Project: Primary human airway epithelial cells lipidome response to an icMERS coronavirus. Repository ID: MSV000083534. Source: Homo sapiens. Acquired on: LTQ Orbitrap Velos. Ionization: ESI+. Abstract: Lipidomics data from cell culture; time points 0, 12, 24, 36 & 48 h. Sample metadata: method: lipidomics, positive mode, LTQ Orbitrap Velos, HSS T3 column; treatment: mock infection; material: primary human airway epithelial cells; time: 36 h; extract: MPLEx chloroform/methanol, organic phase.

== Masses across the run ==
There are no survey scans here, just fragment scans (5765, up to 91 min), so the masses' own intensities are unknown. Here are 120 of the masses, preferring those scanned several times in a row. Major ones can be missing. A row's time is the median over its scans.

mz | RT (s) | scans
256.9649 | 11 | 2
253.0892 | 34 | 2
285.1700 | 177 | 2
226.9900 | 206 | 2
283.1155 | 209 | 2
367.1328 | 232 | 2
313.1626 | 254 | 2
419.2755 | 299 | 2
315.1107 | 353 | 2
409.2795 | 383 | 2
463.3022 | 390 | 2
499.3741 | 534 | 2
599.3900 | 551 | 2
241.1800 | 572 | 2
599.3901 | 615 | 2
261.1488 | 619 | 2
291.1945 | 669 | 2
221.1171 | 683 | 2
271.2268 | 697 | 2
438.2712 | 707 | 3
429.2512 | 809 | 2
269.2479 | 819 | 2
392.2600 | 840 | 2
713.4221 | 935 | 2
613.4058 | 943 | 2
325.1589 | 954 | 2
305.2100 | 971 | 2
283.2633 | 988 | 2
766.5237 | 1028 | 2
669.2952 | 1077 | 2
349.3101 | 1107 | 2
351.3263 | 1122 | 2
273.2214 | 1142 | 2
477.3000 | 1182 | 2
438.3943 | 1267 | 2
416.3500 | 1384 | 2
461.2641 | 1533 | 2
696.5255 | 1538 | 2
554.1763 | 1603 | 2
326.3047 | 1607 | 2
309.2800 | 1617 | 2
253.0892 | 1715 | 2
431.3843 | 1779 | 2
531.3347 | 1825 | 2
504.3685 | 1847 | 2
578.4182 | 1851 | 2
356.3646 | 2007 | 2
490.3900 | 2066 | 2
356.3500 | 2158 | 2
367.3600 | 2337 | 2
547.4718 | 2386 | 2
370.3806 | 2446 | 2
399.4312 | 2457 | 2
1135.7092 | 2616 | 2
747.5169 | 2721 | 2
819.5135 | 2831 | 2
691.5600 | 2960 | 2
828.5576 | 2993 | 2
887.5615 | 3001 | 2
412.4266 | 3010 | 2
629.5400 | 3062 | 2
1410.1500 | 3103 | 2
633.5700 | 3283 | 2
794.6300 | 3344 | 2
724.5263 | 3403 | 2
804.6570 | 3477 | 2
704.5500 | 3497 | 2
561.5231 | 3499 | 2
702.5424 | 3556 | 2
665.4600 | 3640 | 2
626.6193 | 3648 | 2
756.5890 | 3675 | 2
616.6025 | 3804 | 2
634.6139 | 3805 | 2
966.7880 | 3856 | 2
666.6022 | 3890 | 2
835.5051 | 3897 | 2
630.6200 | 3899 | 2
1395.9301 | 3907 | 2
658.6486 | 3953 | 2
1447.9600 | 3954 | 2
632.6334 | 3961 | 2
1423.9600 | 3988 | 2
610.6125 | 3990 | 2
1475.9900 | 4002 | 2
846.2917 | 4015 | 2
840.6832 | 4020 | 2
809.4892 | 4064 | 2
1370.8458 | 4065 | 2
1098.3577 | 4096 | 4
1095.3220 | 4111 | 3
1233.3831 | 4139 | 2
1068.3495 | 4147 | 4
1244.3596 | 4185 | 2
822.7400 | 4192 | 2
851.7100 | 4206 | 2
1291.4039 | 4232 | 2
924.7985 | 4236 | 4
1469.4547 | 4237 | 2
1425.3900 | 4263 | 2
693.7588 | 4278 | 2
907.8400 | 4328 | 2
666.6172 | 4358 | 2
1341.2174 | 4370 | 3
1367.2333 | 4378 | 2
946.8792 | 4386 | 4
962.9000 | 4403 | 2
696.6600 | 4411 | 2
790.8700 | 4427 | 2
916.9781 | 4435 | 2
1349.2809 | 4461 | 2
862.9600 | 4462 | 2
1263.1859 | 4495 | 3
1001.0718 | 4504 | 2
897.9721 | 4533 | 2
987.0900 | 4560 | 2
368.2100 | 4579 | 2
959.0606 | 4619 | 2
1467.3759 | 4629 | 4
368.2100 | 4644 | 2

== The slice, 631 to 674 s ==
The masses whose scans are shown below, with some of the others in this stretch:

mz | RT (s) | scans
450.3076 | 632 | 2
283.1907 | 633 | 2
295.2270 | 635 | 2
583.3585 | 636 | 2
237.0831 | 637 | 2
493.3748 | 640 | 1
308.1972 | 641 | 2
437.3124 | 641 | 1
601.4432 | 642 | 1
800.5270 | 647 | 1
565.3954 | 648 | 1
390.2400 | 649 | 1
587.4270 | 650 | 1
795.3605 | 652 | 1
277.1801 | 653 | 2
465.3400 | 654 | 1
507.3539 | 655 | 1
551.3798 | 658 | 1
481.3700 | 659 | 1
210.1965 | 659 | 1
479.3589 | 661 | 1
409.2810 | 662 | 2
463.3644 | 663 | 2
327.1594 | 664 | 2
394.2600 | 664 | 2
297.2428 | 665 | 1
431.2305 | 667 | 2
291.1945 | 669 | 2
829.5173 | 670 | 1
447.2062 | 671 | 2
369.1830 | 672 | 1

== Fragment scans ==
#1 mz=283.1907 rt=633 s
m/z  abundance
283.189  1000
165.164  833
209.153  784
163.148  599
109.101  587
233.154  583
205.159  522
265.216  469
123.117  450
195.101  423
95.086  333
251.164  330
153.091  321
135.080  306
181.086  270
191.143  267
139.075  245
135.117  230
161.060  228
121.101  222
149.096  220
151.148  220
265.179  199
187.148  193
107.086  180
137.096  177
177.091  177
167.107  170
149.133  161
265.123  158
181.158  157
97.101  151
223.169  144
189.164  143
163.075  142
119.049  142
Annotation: Likely formula C16H26O4 ([M+H]+, ion C16H27O4+).
Assigned peaks:
m/z 95.086 C7H11+ loss of C9H16O4
m/z 97.101 C7H13+ loss of C9H14O4
m/z 107.086 C8H11+ loss of C8H16O4
m/z 109.101 C8H13+ loss of C8H14O4
m/z 119.049 C8H7O+
m/z 121.101 C9H13+ loss of C7H14O4
m/z 123.117 C9H15+ loss of C7H12O4
m/z 135.080 C9H11O+ loss of C7H16O3
m/z 135.117 C10H15+ loss of C6H12O4
m/z 137.096 C9H13O+ loss of C7H14O3
m/z 139.075 C8H11O2+ loss of C8H16O2
m/z 149.096 C10H13O+ loss of C6H14O3
m/z 149.133 C11H17+ loss of C5H10O4
m/z 151.148 C11H19+ loss of C5H8O4
m/z 153.091 C9H13O2+ loss of C7H14O2
m/z 163.148 C12H19+ loss of C4H8O4
m/z 165.164 C12H21+ loss of C4H6O4
m/z 167.107 C10H15O2+ loss of C6H12O2
m/z 181.086 C10H13O3+ loss of C6H14O
m/z 181.158 C12H21O+ loss of C4H6O3
m/z 187.148 C14H19+
m/z 189.164 C14H21+ loss of C2H6O4
m/z 191.143 C13H19O+ loss of C3H8O3
m/z 195.101 C11H15O3+ loss of C5H12O
m/z 205.159 C14H21O+ loss of C2H6O3
m/z 209.153 C13H21O2+ loss of C3H6O2
m/z 223.169 C14H23O2+ loss of C2H4O2
m/z 233.154 C15H21O2+
m/z 251.164 C15H23O3+ loss of CH4O
m/z 265.179 C16H25O3+ loss of H2O
m/z 283.189 precursor

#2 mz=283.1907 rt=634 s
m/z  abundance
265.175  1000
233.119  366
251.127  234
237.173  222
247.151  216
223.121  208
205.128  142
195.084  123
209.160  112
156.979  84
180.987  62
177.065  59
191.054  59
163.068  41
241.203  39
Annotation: Tentative composition C16H27O4+. A better scan would help confirm this. Much of the strong signal is not assigned to this ion.

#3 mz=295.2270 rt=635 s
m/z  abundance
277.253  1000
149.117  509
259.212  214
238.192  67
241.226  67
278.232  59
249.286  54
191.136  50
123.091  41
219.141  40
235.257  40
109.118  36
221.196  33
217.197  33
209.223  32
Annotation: Ion formula C18H31O3+; adduct and structure open. A better scan would help confirm this. Much of the strong signal is not assigned to this ion.

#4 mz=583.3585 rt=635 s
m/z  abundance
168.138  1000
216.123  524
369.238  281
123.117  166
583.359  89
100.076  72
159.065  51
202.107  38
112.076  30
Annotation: Fragments with one fitting formula: 123.117 C9H15+. Candidate ion formulas, none certain: C30H51N2O9+ 0.13.

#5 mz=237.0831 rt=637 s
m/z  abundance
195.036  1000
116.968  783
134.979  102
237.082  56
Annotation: Reads as inorganic or metal-containing ion.

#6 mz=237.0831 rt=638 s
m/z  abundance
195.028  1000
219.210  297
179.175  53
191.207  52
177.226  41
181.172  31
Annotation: Reads as inorganic or metal-containing ion. A better scan would help confirm this.

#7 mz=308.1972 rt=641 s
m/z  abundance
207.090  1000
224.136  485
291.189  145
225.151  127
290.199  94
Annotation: Likely formula C16H25N3O3 ([M+H]+, ion C16H26N3O3+). A better scan would help confirm this.
Assigned peaks:
m/z 207.090 C11H13NO3+•

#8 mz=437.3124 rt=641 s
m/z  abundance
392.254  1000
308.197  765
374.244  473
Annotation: Tentative composition C23H41N4O4+.
Assigned peaks:
m/z 308.197 C16H26N3O3+ loss of C7H15NO
m/z 374.244 C21H32N3O3+
m/z 392.254 C21H34N3O4+ loss of C2H7N

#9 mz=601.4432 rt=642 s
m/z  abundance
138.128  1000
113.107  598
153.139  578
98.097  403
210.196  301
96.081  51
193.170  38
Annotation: Fragments with one fitting formula: 153.139 C9H17N2+, 138.128 C9H16N+, 113.107 C6H13N2+, 98.097 C6H12N+, 96.081 C6H10N+.

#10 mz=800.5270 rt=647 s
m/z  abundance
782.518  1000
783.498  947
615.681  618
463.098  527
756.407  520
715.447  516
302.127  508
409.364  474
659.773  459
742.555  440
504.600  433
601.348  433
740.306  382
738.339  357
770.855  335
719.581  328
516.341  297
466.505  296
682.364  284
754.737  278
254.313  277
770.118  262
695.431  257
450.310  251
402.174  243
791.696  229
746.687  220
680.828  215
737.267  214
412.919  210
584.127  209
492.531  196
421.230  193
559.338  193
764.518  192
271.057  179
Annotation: Neutral losses: NH3 to 783.498, H2O to 782.518.

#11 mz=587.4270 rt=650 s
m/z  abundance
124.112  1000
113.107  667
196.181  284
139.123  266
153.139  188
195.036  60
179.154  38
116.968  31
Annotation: Fragments with one fitting formula: 153.139 C9H17N2+, 139.123 C8H15N2+, 124.112 C8H14N+, 113.107 C6H13N2+.

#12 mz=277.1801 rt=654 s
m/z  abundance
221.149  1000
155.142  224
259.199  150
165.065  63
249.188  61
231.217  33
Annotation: Ion formula C17H25O3+; adduct and structure open. A better scan would help confirm this. Much of the strong signal is not assigned to this ion.

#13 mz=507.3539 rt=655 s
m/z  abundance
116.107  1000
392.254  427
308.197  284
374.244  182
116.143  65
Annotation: Fragments with one fitting formula: 116.143 C7H18N+. Candidate ion formulas, none certain: C27H47N4O5+ 0.11.

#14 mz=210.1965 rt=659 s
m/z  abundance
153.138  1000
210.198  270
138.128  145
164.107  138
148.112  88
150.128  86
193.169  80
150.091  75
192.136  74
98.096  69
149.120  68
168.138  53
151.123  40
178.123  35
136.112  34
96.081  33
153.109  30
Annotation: Likely formula C12H23N3 ([M+H]+, ion C12H24N3+).
Assigned peaks:
m/z 98.096 C6H12N+ loss of C6H12N2
m/z 138.128 C9H16N+ loss of C3H8N2
m/z 150.128 C10H16N+ loss of C2H8N2
m/z 151.123 C9H15N2+ loss of C3H9N
m/z 153.138 C9H17N2+ loss of C3H7N
m/z 193.169 C12H21N2+ loss of NH3
m/z 210.198 precursor

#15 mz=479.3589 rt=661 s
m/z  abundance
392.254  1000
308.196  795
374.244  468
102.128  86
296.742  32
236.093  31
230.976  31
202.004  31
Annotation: Fragments with one fitting formula: 102.128 C6H16N+. Candidate ion formulas, none certain: C26H47N4O4+ 0.13.

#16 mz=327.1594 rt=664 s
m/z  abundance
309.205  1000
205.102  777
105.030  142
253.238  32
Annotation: Ion formula C20H23O4+; adduct and structure open. A better scan would help confirm this. Much of the strong signal is not assigned to this ion.

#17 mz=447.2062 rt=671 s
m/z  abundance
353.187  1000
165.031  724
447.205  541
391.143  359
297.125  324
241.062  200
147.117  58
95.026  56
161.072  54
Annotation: Neutral losses: C4H8 to 391.143. Fragments with one fitting formula: 147.117 C11H15+.

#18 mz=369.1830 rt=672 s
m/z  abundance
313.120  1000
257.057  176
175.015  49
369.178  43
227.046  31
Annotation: Tentative composition C21H25N2O4+.
Assigned peaks:
m/z 257.057 C13H9N2O4+ loss of C8H16
m/z 313.120 C17H17N2O4+ loss of C4H8
m/z 369.178 precursor

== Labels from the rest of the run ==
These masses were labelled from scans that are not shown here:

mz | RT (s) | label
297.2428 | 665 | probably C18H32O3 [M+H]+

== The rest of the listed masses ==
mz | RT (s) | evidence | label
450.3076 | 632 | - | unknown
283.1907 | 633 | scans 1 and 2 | probably C16H26O4 [M+H]+
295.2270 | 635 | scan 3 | probably C18H31O3+ (the spectrum may be mixed)
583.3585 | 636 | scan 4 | unknown
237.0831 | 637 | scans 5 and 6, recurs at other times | probably an inorganic or metal-containing ion (perhaps background, or a peak's tail)
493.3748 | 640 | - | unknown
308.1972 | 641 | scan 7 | probably C16H25N3O3 [M+H]+
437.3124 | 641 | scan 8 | tentatively C23H41N4O4+
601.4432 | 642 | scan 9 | unknown
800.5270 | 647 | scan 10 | unknown
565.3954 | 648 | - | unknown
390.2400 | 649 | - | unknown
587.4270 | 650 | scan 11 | unknown
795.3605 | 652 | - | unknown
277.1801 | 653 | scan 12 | probably C17H25O3+ (the spectrum may be mixed)
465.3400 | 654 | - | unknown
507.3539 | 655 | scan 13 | unknown
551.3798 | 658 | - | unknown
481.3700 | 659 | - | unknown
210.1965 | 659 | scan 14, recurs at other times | probably C12H23N3 [M+H]+ (perhaps background, or a peak's tail)
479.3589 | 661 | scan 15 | unknown
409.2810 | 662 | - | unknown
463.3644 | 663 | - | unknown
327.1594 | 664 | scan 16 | probably C20H23O4+ (the spectrum may be mixed)
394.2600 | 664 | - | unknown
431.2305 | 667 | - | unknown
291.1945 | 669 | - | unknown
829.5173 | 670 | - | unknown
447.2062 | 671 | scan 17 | unknown
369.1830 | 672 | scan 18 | tentatively C21H25N2O4+